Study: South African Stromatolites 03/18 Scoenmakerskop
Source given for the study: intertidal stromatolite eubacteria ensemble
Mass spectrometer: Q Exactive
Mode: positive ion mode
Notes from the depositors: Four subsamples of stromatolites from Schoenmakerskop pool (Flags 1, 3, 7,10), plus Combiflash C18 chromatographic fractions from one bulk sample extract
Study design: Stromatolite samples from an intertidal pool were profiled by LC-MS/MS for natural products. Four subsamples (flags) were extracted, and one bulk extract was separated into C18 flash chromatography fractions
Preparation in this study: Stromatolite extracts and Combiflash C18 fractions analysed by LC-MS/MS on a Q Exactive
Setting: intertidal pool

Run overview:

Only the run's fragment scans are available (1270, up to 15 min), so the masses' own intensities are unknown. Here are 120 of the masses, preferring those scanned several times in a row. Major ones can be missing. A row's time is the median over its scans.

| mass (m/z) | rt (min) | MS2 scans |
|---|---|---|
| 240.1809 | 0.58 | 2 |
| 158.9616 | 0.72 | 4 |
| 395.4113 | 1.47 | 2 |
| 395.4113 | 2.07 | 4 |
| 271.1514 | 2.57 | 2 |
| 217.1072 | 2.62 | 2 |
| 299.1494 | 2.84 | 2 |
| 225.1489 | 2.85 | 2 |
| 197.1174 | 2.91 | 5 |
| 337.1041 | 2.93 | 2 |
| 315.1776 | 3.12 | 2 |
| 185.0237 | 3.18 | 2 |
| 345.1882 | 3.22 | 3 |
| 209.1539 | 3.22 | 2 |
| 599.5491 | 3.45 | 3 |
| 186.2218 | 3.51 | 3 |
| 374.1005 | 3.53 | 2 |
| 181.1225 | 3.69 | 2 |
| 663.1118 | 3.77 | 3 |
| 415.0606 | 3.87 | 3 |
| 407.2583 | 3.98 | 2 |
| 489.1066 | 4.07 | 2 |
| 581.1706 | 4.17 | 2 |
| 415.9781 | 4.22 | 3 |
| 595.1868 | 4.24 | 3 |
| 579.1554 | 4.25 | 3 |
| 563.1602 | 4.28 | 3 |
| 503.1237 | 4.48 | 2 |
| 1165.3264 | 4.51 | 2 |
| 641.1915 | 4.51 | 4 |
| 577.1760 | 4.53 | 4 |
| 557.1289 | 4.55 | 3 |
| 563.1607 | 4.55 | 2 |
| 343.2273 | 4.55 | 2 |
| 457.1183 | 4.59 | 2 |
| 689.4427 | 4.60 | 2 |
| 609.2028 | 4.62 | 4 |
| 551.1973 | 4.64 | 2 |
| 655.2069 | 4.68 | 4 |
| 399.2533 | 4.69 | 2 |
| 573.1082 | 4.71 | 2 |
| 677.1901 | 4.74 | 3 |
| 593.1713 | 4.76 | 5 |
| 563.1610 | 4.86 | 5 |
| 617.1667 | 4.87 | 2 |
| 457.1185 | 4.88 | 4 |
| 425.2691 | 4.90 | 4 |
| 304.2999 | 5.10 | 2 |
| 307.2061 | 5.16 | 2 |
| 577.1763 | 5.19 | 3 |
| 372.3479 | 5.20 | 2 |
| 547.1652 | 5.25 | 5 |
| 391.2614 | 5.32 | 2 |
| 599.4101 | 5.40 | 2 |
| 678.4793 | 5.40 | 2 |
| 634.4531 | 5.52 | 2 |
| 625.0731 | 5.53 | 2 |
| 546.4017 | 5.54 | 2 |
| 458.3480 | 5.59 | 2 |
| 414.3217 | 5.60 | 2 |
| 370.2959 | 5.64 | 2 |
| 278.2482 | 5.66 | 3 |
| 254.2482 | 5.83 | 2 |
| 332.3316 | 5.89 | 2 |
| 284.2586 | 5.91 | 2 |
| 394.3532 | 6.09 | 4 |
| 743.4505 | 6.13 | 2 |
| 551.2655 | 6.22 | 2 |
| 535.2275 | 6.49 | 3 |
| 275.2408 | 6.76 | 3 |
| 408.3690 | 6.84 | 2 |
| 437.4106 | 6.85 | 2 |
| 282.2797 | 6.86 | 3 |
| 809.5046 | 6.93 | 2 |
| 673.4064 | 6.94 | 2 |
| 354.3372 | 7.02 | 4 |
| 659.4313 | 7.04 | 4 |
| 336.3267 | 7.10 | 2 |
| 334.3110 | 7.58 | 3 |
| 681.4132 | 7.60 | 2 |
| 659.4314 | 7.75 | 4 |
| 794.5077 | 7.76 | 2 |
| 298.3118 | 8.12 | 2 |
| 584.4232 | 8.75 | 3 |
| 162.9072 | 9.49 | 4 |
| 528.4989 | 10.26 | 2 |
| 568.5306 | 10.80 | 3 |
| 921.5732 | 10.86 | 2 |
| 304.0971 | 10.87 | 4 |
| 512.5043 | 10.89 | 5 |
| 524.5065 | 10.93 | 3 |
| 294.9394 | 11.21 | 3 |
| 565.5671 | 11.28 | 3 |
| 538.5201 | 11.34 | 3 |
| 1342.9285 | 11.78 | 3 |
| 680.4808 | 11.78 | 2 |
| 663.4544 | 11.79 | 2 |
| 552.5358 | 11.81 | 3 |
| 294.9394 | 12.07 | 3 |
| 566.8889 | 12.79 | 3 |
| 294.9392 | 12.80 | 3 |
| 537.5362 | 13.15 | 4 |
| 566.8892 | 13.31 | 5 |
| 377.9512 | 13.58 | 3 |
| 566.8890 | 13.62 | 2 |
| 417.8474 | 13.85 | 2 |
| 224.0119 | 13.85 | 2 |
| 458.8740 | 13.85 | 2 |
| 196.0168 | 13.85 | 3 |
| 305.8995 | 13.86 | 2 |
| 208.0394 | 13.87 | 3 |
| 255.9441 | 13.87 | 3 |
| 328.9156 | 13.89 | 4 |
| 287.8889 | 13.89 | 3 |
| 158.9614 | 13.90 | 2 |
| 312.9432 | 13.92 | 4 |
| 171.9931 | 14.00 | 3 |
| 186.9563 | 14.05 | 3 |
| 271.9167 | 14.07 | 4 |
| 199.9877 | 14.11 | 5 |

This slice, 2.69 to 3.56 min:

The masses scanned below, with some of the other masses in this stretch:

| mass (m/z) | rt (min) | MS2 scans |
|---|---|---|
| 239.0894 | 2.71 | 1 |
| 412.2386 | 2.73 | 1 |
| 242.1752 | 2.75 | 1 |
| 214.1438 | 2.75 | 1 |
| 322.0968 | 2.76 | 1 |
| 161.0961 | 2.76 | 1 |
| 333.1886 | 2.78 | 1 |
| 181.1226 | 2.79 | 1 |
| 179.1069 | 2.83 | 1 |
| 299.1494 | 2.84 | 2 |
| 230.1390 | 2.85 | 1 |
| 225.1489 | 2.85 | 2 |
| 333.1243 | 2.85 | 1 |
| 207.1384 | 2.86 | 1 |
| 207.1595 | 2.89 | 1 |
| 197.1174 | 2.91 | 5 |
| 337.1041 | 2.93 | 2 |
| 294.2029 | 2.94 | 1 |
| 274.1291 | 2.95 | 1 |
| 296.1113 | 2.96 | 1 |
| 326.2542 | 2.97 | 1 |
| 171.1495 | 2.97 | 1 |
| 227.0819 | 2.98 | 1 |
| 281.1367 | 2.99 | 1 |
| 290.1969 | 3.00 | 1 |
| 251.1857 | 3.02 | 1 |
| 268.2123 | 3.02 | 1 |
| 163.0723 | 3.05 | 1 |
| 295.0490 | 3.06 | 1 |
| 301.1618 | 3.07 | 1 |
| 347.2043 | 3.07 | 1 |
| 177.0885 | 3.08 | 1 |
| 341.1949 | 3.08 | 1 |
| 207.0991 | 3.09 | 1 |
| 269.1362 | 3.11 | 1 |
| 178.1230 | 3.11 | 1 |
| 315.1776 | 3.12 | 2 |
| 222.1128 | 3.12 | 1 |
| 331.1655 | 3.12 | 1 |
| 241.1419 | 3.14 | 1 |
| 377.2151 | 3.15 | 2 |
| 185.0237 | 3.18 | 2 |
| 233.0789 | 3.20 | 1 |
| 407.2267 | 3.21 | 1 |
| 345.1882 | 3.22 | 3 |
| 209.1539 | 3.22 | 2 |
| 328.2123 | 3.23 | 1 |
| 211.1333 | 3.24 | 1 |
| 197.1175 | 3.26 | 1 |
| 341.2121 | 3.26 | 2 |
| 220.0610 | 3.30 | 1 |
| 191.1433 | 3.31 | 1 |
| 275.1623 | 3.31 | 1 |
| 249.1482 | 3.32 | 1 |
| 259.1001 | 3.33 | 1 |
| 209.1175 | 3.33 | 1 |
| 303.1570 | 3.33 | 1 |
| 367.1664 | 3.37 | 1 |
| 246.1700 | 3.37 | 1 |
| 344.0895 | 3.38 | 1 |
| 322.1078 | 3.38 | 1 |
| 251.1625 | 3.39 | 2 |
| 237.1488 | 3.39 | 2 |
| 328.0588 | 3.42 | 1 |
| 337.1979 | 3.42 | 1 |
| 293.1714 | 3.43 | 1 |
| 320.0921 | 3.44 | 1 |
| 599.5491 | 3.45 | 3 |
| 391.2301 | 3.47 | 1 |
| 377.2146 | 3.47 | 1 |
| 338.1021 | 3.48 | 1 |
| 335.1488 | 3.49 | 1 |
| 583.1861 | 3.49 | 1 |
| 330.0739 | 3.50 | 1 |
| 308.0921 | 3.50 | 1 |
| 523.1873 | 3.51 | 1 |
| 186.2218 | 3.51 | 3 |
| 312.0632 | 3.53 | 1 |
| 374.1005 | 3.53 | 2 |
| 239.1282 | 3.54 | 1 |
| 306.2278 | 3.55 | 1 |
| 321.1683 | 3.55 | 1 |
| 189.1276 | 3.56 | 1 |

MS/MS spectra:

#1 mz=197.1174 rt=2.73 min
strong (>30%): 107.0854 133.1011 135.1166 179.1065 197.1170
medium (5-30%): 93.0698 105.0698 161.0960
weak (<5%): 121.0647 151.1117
[M+H]+, C11H16O3, CC1(C)CC(O)CC2(C)OC(=O)C=C12, Loliolide [level 2] No standard was run, so an isomer is possible. Class: Benzofurans.
Fragment ions:
- 197.1170 C11H17O3+ (precursor)
- 179.1065 C11H15O2+ (loss of H2O)
- 161.0960 C11H13O+ (loss of 2 H2O)
- 151.1117 C10H15O+ (loss of CH2O2)
- 135.1166 C10H15+ (loss of CH2O3)
- 133.1011 C10H13+ (loss of CH2O2 + H2O)
- 121.0647 C8H9O+ (loss of C3H8O2)
- 107.0854 C8H11+ (loss of C3H6O3)
- 105.0698 C8H9+ (loss of C3H8O3)
- 93.0698 C7H9+

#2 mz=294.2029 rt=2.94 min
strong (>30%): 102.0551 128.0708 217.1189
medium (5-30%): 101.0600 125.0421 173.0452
Ranked ion formulas (unconfirmed): C12H28N3O5+ 0.53. If right, neutral C12H27N3O5, [M+H]+. Under C12H28N3O5+: assigned ions: 217.1189 C9H17N2O4+, 128.0708 C6H10NO2+, 102.0551 C4H8NO2+, 101.0600 C5H9O2+.

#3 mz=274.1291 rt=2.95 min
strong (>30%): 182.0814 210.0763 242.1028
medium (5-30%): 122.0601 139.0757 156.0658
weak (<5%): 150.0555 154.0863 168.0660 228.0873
Likely formula C12H19NO6 ([M+H]+, ion C12H20NO6+). Confidence 0.79.
Fragment ions:
- 242.1028 C11H16NO5+ (loss of CH4O)
- 228.0873 C10H14NO5+ (loss of C2H6O)
- 210.0763 C10H12NO4+
- 182.0814 C9H12NO3+ (loss of C3H8O3)
- 168.0660 C8H10NO3+
- 156.0658 C7H10NO3+
- 154.0863 C8H12NO2+
- 150.0555 C8H8NO2+
- 139.0757 C8H11O2+
- 122.0601 C7H8NO+

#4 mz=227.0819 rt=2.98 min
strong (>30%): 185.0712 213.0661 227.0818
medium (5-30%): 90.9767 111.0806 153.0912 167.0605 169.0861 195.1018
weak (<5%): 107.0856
Tentatively methyl 9H-pyrido[3,4-b]indole-3-carboxylate, COC(=O)c1cc2c(cn1)[nH]c1ccccc12 (C13H10N2O2, [M+H]+). Confidence 0.61.
Fragment ions:
- 227.0818 C13H11N2O2+ (precursor)
- 213.0661 C12H9N2O2+ (loss of CH2)
- 185.0712 C11H9N2O+ (loss of C2H2O)
- 167.0605 C11H7N2+ (loss of C2H4O2)
Possible structures for C13H10N2O2 [M+H]+ (probability):
- methyl 9H-pyrido[3,4-b]indole-3-carboxylate, COC(=O)c1cc2c(cn1)[nH]c1ccccc12, p=61%
- COC(=O)c1nccc2c1[nH]c1ccccc12, p=12%
- something else, p=27%

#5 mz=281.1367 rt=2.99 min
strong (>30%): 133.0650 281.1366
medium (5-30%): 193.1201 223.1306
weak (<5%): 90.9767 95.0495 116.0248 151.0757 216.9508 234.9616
Low-mass fragments fit 151.0757 C9H11O2+, 95.0495 C6H7O+.

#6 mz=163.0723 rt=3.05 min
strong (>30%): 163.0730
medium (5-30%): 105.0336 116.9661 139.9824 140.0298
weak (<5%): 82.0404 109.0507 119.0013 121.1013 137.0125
Low-mass fragments fit 109.0507 C4H5N4+, 82.0404 C3H4N3+.

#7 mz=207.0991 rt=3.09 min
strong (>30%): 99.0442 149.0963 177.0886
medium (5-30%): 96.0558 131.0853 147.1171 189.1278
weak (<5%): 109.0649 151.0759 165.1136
Likely formula C12H14O3 ([M+H]+, ion C12H15O3+). Confidence 0.74.
Fragment ions:
- 151.0759 C9H11O2+ (loss of C3H4O)
- 149.0963 C10H13O+ (loss of C2H2O2)
- 131.0853 C10H11+ (loss of C2H4O3)
- 99.0442 C5H7O2+

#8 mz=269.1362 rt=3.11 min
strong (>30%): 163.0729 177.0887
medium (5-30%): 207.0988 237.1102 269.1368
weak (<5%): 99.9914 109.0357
Ranked ion formulas (unconfirmed): C12H22NaO5+ 0.15.

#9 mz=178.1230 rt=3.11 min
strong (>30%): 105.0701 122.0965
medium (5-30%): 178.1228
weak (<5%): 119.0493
Likely N-Phenethylpropionamide, CCC(=O)NCCc1ccccc1 (C11H15NO, [M+H]+). Confidence 0.77. Likely class: Benzene and substituted derivatives.
Fragment ions:
- 178.1228 C11H16NO+ (precursor)
- 122.0965 C8H12N+ (*NCCc1ccccc1)
- 105.0701 C8H9+ (*CCc1ccccc1)
Possible structures for C11H15NO [M+H]+ (probability):
- N-Phenethylpropionamide, CCC(=O)NCCc1ccccc1, p=77%
- something else, p=23%

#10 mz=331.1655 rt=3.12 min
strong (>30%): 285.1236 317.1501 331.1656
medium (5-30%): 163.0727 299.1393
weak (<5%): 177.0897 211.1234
Likely formula C18H22N2O4 ([M+H]+, ion C18H23N2O4+). Confidence 0.74.
Fragment ions:
- 331.1656 C18H23N2O4+ (precursor)
- 317.1501 C17H21N2O4+ (loss of CH2)
- 299.1393 C17H19N2O3+ (loss of CH4O)
- 285.1236 C16H17N2O3+ (loss of C2H6O)
- 211.1234 C14H15N2+
Possible structures for C18H22N2O4 [M+H]+ (probability):
- CCOC(=O)C1=C(C)NC(C)=C(C(=O)OCC)C1c1ccccn1, p=27%
- something else, p=73%

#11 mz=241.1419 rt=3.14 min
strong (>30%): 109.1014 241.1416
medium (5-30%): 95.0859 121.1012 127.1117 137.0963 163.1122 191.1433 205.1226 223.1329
Low-mass fragments fit 163.1122 C11H15O+, 137.0963 C9H13O+, 127.1117 C8H15O+, 121.1012 C9H13+, 109.1014 C8H13+, 95.0859 C7H11+.

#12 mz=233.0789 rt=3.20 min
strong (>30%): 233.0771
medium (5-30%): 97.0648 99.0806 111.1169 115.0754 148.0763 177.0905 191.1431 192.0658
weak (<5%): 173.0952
Low-mass fragments fit 115.0754 C6H11O2+, 99.0806 C6H11O+, 97.0648 C6H9O+.

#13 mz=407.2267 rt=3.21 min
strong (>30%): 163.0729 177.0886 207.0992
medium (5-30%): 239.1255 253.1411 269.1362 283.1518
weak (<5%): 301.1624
Likely formula C15H30N6O7 ([M+H]+, ion C15H31N6O7+). Confidence 0.75.
Fragment ions:
- 301.1624 C11H21N6O4+
- 207.0992 C8H11N6O+
- 177.0886 C7H9N6+
- 163.0729 C6H7N6+
Possible structures for C15H30N6O7 [M+H]+ (probability):
- COCOCN(COC)c1nc(N(CO)COC)nc(N(COC)COC)n1, p=49%
- something else, p=51%

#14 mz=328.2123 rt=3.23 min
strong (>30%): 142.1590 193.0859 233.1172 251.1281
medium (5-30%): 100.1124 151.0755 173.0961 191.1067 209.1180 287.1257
Tentative composition C17H30NO5+. Confidence 0.81.
Fragment ions:
- 251.1281 C14H19O4+
- 233.1172 C14H17O3+
- 209.1180 C12H17O3+
- 173.0961 C12H13O+
- 151.0755 C9H11O2+
- 142.1590 C9H20N+
- 100.1124 C6H14N+

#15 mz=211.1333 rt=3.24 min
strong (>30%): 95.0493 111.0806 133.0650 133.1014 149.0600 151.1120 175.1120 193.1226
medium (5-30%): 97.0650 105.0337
Ion formula C12H19O3+; adduct and structure open. Confidence 1.00.
Fragment ions:
- 193.1226 C12H17O2+ (loss of H2O)
- 175.1120 C12H15O+ (loss of 2 H2O)
- 151.1120 C10H15O+ (loss of C2H4O2)
- 149.0600 C9H9O2+
- 133.1014 C10H13+ (loss of C2H6O3)
- 133.0650 C9H9O+
- 111.0806 C7H11O+
- 105.0337 C7H5O+
- 97.0650 C6H9O+
- 95.0493 C6H7O+

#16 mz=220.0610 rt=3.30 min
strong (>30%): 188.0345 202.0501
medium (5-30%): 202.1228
Likely formula C11H9NO4 ([M+H]+, ion C11H10NO4+). Confidence 0.74.
Fragment ions:
- 202.0501 C11H8NO3+ (loss of H2O)
- 188.0345 C10H6NO3+ (loss of CH4O)

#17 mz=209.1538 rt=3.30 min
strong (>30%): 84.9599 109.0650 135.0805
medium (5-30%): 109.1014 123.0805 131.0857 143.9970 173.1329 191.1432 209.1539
Likely formula C13H20O2 ([M+H]+, ion C13H21O2+). Confidence 0.83.
Fragment ions:
- 209.1539 C13H21O2+ (precursor)
- 191.1432 C13H19O+ (loss of H2O)
- 173.1329 C13H17+ (loss of 2 H2O)
- 135.0805 C9H11O+ (loss of C4H10O)
- 131.0857 C10H11+
- 123.0805 C8H11O+ (loss of C5H10O)
- 109.1014 C8H13+
- 109.0650 C7H9O+

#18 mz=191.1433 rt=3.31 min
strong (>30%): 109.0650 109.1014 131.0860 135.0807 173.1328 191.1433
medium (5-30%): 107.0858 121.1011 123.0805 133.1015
Elutes with scan 17, and together they fit one molecule, C13H20O2, as [M+H]+ there and [M+H-H2O]+ here. That would make the ion C13H19O+.
Fragment ions:
- 191.1433 C13H19O+ (precursor)
- 173.1328 C13H17+ (loss of H2O)
- 135.0807 C9H11O+ (loss of C4H8)
- 133.1015 C10H13+ (loss of C3H6O)
- 131.0860 C10H11+ (loss of C3H8O)
- 123.0805 C8H11O+ (loss of C5H8)
- 121.1011 C9H13+ (loss of C4H6O)
- 109.1014 C8H13+ (loss of C5H6O)
- 109.0650 C7H9O+ (loss of C6H10)
- 107.0858 C8H11+ (loss of C5H8O)

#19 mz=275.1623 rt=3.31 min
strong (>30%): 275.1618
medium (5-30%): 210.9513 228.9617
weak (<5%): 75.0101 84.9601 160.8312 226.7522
Tentative composition C15H24NaO3+. Another ion of the same compound would help confirm this.

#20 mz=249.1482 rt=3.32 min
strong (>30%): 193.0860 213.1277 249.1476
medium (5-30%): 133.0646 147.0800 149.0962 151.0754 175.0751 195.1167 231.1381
Likely formula C15H20O3 ([M+H]+, ion C15H21O3+). Confidence 0.87.
Fragment ions:
- 249.1476 C15H21O3+ (precursor)
- 231.1381 C15H19O2+ (loss of H2O)
- 213.1277 C15H17O+ (loss of 2 H2O)
- 195.1167 C15H15+ (loss of 3 H2O)
- 193.0860 C11H13O3+ (loss of C4H8)
- 175.0751 C11H11O2+ (loss of C4H10O)
- 151.0754 C9H11O2+ (loss of C6H10O)
- 149.0962 C10H13O+
- 147.0800 C10H11O+
- 133.0646 C9H9O+

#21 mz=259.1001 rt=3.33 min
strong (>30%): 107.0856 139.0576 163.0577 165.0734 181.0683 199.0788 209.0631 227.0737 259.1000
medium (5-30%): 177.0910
Likely formula C12H18O4S ([M+H]+, ion C12H19O4S+). Confidence 0.84.
Fragment ions:
- 259.1000 C12H19O4S+ (precursor)
- 227.0737 C11H15O3S+ (loss of CH4O)
- 209.0631 C11H13O2S+
- 199.0788 C10H15O2S+ (loss of C2H4O2)
- 181.0683 C10H13OS+ (loss of C2H6O3)
- 177.0910 C11H13O2+
- 165.0734 C10H13S+ (loss of C2H6O4)
- 163.0577 C10H11S+
- 139.0576 C8H11S+
- 107.0856 C8H11+

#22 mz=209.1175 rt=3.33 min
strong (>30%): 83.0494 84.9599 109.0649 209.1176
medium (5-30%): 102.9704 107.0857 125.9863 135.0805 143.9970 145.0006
Ion formula C12H17O3+; adduct and structure open. Confidence 0.97.
Fragment ions:
- 209.1176 C12H17O3+ (precursor)
- 135.0805 C9H11O+ (loss of C3H6O2)
- 109.0649 C7H9O+
- 107.0857 C8H11+
- 83.0494 C5H7O+

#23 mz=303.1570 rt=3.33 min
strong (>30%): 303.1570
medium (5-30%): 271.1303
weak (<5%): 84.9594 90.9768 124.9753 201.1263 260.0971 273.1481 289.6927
Ion formula C16H24NaO4+; adduct and structure open. Confidence 0.92.
Fragment ions:
- 303.1570 C16H24NaO4+ (precursor)
- 271.1303 C15H20NaO3+ (loss of CH4O)
Possible structures for C16H24O4 [M+Na]+ (probability):
- C=C1C(=O)OC2C1CCC(C)(OC)C1CCC(C)(O)C21, p=20%
- COC12CC3(C)CCCC(C)C3(O)CC1=C(C)C(=O)O2, p=5%
- something else, p=75%

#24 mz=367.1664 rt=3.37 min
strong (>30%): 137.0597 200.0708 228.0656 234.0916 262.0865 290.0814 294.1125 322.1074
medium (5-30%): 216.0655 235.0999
Ranked ion formulas (unconfirmed): C21H23N2O4+ 0.31.

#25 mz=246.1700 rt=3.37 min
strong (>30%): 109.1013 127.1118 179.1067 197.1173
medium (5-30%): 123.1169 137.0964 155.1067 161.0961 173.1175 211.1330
Ion formula C12H24NO4+; adduct and structure open. Confidence 1.00. Likely class: Keto acids and derivatives.
Fragment ions:
- 211.1330 C12H19O3+ (loss of H2O + NH3)
- 197.1173 C11H17O3+
- 179.1067 C11H15O2+
- 173.1175 C9H17O3+ (loss of C3H7NO)
- 161.0961 C11H13O+
- 155.1067 C9H15O2+ (loss of C3H9NO2)
- 137.0964 C9H13O+
- 127.1118 C8H15O+
- 123.1169 C9H15+
- 109.1013 C8H13+

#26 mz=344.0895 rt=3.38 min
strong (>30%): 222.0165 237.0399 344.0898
Ion formula C19H15NNaO4+; adduct and structure open. Another ion of the same compound would help confirm this. Confidence 0.98.
Fragment ions:
- 344.0898 C19H15NNaO4+ (precursor)
- 237.0399 C12H8NNaO3+•

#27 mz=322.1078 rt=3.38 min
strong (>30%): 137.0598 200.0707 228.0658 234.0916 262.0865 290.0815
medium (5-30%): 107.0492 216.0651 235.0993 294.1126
Ion formula C19H16NO4+; adduct and structure open. Confidence 1.00.
Fragment ions:
- 294.1126 C18H16NO3+ (loss of CO)
- 290.0815 C18H12NO3+ (loss of CH4O)
- 262.0865 C17H12NO2+ (loss of C2H4O2)
- 235.0993 C16H13NO+•
- 234.0916 C16H12NO+ (loss of C3H4O3)
- 228.0658 C13H10NO3+ (loss of C6H6O)
- 216.0651 C12H10NO3+
- 200.0707 C12H10NO2+
- 137.0598 C8H9O2+
- 107.0492 C7H7O+

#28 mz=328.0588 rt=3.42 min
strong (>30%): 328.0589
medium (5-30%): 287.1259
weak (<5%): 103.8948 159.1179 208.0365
Ion formula C18H11NNaO4+; adduct and structure open. Another ion of the same compound would help confirm this.

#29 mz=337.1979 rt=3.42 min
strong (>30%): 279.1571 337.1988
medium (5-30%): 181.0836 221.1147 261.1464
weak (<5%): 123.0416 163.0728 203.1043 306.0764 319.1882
Mass differences fit H2O to 319.1882. Ranked ion formulas (unconfirmed): C15H33N2O2S2+ 0.10.

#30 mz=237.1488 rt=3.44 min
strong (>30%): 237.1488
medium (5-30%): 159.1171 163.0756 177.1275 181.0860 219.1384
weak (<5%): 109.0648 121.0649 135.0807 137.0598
Ion formula C14H21O3+; adduct and structure open. Confidence 1.00.
Fragment ions:
- 237.1488 C14H21O3+ (precursor)
- 219.1384 C14H19O2+ (loss of H2O)
- 181.0860 C10H13O3+ (loss of C4H8)
- 177.1275 C12H17O+ (loss of C2H4O2)
- 163.0756 C10H11O2+ (loss of C4H10O)
- 159.1171 C12H15+ (loss of C2H6O3)
- 137.0598 C8H9O2+
- 135.0807 C9H11O+
- 121.0649 C8H9O+
- 109.0648 C7H9O+

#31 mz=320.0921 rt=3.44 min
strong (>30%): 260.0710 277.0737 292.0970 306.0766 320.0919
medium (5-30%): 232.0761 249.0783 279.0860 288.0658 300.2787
Ion formula C19H14NO4+; adduct and structure open. Confidence 1.00.
Fragment ions:
- 320.0919 C19H14NO4+ (precursor)
- 306.0766 C18H12NO4+ (loss of CH2)
- 292.0970 C18H14NO3+ (loss of CO)
- 288.0658 C18H10NO3+ (loss of CH4O)
- 277.0737 C17H11NO3+•
- 260.0710 C17H10NO2+ (loss of C2H4O2)
- 249.0783 C16H11NO2+•
- 232.0761 C16H10NO+ (loss of C3H4O3)

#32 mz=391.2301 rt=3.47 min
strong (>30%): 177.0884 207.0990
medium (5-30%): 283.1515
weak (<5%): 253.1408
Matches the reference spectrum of Hexa(methoxymethyl)melamine. Formula C15H30N6O6, ion [M+H]+, structure COCN(COC)c1nc(N(COC)COC)nc(N(COC)COC)n1. Isomers are not excluded. Compound class: Organic nitrogen compounds / Organonitrogen compounds.
Fragment ions:
- 207.0990 C8H11N6O+
- 177.0884 C7H9N6+

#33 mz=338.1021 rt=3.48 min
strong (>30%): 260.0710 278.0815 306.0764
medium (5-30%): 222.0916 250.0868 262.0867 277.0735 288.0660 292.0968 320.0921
Likely formula C19H15NO5 ([M+H]+, ion C19H16NO5+). Confidence 0.87.
Fragment ions:
- 320.0921 C19H14NO4+ (loss of H2O)
- 306.0764 C18H12NO4+ (loss of CH4O)
- 292.0968 C18H14NO3+ (loss of CH2O2)
- 288.0660 C18H10NO3+
- 278.0815 C17H12NO3+ (loss of C2H4O2)
- 262.0867 C17H12NO2+ (loss of C2H4O3)
- 260.0710 C17H10NO2+ (loss of C2H6O3)
- 250.0868 C16H12NO2+ (loss of C3H4O3)
- 222.0916 C15H12NO+
Possible structures for C19H15NO5 [M+H]+ (probability):
- COC(=O)C(=Cc1ccc(O)cc1)c1[nH]c2ccccc2c1C(=O)O, p=10%
- something else, p=90%

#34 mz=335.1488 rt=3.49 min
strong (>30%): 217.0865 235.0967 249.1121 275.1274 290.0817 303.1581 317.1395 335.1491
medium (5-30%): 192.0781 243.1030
Ion formula C18H23O6+; adduct and structure open. Confidence 0.99.
Fragment ions:
- 335.1491 C18H23O6+ (precursor)
- 317.1395 C18H21O5+ (loss of H2O)
- 275.1274 C16H19O4+ (loss of C2H4O2)
- 249.1121 C14H17O4+ (loss of C4H6O2)
- 235.0967 C13H15O4+
- 217.0865 C13H13O3+
- 192.0781 C11H12O3+•

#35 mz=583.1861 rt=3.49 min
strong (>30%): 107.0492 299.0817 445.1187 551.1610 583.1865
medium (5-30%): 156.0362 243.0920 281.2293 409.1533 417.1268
Mass differences fit CH4O to 551.1610. Low-mass fragments fit 107.0492 C7H7O+.

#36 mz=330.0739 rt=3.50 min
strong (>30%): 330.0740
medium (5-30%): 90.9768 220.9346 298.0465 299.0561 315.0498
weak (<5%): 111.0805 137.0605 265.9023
Tentative composition C18H13NNaO4+. Confidence 0.51.
Fragment ions:
- 330.0740 C18H13NNaO4+ (precursor)
- 315.0498 C17H10NNaO4+•
- 299.0561 C17H10NNaO3+•
- 137.0605 C8H9O2+
Possible structures for C18H13NO4 [M+Na]+ (probability):
- methyl 2-[(3,4-dioxonaphthalen-1-yl)amino]benzoate, COC(=O)c1ccccc1NC1=CC(=O)C(=O)c2ccccc21, p=12%
- something else, p=88%

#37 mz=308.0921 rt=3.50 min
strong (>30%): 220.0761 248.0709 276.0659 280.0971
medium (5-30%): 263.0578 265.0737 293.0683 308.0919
Ion formula C18H14NO4+; adduct and structure open. Confidence 1.00.
Fragment ions:
- 308.0919 C18H14NO4+ (precursor)
- 293.0683 C17H11NO4+•
- 280.0971 C17H14NO3+ (loss of CO)
- 276.0659 C17H10NO3+ (loss of CH4O)
- 248.0709 C16H10NO2+ (loss of C2H4O2)
- 220.0761 C15H10NO+ (loss of C3H4O3)

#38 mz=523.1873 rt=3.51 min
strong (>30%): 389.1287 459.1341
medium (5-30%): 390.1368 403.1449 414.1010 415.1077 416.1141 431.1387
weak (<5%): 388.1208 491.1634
Likely formula C31H26N2O6 ([M+H]+, ion C31H27N2O6+). Confidence 0.90.
Fragment ions:
- 459.1341 C29H19N2O4+
- 431.1387 C28H19N2O3+ (loss of C3H8O3)
- 416.1141 C24H18NO6+
- 403.1449 C27H19N2O2+
- 390.1368 C26H18N2O2+•
- 389.1287 C26H17N2O2+

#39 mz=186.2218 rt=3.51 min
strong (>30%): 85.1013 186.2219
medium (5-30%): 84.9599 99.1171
Ion formula C12H28N+; adduct and structure open. Confidence 0.99. Likely class: Organonitrogen compounds.
Fragment ions:
- 186.2219 C12H28N+ (precursor)
- 99.1171 C7H15+ (loss of C5H13N)
- 85.1013 C6H13+

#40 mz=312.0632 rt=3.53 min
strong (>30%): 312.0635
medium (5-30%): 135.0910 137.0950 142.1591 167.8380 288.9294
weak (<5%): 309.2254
Tentative composition C18H11NNaO3+. Another ion of the same compound would help confirm this.

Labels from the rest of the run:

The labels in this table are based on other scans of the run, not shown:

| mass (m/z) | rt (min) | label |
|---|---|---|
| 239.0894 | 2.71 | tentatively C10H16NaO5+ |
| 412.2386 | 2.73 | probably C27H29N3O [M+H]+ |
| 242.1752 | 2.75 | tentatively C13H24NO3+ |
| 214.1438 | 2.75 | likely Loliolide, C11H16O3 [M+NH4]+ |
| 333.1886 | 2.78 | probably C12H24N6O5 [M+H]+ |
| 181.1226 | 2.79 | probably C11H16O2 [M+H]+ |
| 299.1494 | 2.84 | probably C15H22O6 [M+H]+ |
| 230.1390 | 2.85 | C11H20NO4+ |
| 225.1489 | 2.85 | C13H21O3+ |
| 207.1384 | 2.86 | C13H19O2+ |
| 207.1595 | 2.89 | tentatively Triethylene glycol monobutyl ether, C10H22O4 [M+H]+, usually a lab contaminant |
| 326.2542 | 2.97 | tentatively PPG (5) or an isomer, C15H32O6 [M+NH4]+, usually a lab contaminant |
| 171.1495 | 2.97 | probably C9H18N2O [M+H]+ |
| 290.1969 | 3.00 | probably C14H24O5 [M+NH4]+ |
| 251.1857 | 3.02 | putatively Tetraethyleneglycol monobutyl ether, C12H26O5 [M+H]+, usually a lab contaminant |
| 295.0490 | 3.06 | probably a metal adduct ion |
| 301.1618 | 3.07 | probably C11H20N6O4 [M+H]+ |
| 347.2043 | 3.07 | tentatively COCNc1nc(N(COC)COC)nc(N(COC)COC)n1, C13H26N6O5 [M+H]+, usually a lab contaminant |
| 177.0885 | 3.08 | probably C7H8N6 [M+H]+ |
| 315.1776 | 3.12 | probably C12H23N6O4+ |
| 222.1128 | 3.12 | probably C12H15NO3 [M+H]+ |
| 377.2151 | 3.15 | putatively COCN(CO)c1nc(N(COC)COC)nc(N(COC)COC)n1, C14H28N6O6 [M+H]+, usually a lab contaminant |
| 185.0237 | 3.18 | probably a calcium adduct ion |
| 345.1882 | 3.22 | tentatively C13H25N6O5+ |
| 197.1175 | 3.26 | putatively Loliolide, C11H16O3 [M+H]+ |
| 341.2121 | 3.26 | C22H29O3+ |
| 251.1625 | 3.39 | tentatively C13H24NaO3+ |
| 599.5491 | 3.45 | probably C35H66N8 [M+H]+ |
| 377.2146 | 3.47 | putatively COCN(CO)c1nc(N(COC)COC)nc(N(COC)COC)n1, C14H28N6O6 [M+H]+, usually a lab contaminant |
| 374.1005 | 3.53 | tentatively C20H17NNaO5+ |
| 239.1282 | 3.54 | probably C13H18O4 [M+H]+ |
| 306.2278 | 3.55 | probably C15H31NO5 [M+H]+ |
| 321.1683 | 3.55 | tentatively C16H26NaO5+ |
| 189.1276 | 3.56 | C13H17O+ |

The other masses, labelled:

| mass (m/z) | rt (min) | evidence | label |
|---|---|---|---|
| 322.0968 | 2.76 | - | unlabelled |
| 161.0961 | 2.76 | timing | probably [M+H-2H2O]+ of the molecule that gives 214.1438 (likely Loliolide) |
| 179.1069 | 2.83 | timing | probably [M+H-H2O]+ of the molecule that gives 197.1174 (putatively Loliolide) |
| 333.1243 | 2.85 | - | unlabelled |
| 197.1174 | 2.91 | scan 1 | putatively Loliolide, C11H16O3 [M+H]+ |
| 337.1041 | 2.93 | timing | probably [M+K]+ of the molecule that gives 299.1494 (C15H22O6) |
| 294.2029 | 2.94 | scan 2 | unlabelled |
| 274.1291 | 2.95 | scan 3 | probably C12H19NO6 [M+H]+ |
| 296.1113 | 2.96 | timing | probably [M+Na]+ of the molecule that gives 274.1291 (C12H19NO6) |
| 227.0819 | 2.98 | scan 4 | tentatively methyl 9H-pyrido[3,4-b]indole-3-carboxylate, C13H10N2O2 [M+H]+ |
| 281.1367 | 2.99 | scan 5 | unlabelled |
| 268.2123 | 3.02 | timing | probably [M+NH4]+ of the molecule that gives 251.1857 (putatively Tetraethyleneglycol monobutyl ether), usually a lab contaminant |
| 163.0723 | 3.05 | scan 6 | unlabelled |
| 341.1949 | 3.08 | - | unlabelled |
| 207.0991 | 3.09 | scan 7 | probably C12H14O3 [M+H]+ |
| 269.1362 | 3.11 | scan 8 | unlabelled |
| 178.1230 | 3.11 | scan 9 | likely N-Phenethylpropionamide, C11H15NO [M+H]+ |
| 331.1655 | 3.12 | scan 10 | probably C18H22N2O4 [M+H]+ |
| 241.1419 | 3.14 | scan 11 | unlabelled |
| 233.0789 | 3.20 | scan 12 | unlabelled |
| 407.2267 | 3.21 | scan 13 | probably C15H30N6O7 [M+H]+ |
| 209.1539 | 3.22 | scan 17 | probably C13H20O2 [M+H]+ |
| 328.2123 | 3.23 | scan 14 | tentatively C17H30NO5+ |
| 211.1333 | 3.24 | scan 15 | C12H19O3+ |
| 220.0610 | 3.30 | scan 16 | probably C11H9NO4 [M+H]+ |
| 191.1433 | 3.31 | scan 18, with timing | probably [M+H-H2O]+ of the molecule that gives 209.1539 (C13H20O2) |
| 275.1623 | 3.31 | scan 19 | tentatively C15H24NaO3+ |
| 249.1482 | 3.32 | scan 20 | probably C15H20O3 [M+H]+ |
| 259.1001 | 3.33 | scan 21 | probably C12H18O4S [M+H]+ |
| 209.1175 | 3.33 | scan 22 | C12H17O3+ |
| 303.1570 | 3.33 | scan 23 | C16H24NaO4+ |
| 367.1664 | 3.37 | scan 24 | unlabelled |
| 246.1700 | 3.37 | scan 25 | C12H24NO4+ |
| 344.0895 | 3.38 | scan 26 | probably C19H15NNaO4+ |
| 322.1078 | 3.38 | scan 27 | C19H16NO4+ |
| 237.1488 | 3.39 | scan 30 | C14H21O3+ |
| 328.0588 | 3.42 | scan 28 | probably C18H11NNaO4+ |
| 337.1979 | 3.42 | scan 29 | unlabelled |
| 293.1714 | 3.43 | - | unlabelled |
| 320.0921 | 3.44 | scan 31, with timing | probably [M+H-H2O]+ of the molecule that gives 338.1021 (C19H15NO5) |
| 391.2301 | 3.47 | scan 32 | putatively Hexa(methoxymethyl)melamine, C15H30N6O6 [M+H]+, usually a lab contaminant |
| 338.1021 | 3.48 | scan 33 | probably C19H15NO5 [M+H]+ |
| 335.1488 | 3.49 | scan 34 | C18H23O6+ |
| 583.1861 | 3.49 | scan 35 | unlabelled |
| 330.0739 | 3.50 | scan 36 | tentatively C18H13NNaO4+ |
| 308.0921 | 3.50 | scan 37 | C18H14NO4+ |
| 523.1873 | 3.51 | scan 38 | probably C31H26N2O6 [M+H]+ |
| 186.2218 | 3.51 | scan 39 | C12H28N+ |
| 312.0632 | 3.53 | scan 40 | tentatively C18H11NNaO3+ |

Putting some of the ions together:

- At 2.75 min, 2 masses probably come from one molecule, likely Loliolide (C11H16O3): 214.1438 [M+NH4]+ and 161.0961 [M+H-2H2O]+.
- At 2.84 min, 2 masses probably come from one molecule, C15H22O6: 299.1494 [M+H]+ and 337.1041 [M+K]+.
- At 2.91 min, 2 masses probably come from one molecule, putatively Loliolide (C11H16O3): 197.1174 [M+H]+ and 179.1069 [M+H-H2O]+.
- At 2.95 min, 2 masses probably come from one molecule, C12H19NO6: 274.1291 [M+H]+ and 296.1113 [M+Na]+.
- At 3.02 min, 2 masses probably come from one molecule, putatively Tetraethyleneglycol monobutyl ether (C12H26O5), usually a lab contaminant: 251.1857 [M+H]+ and 268.2123 [M+NH4]+.
- At 3.22 min, 2 masses probably come from one molecule, C13H20O2: 209.1539 [M+H]+ and 191.1433 [M+H-H2O]+.
- At 3.48 min, 2 masses probably come from one molecule, C19H15NO5: 338.1021 [M+H]+ and 320.0921 [M+H-H2O]+.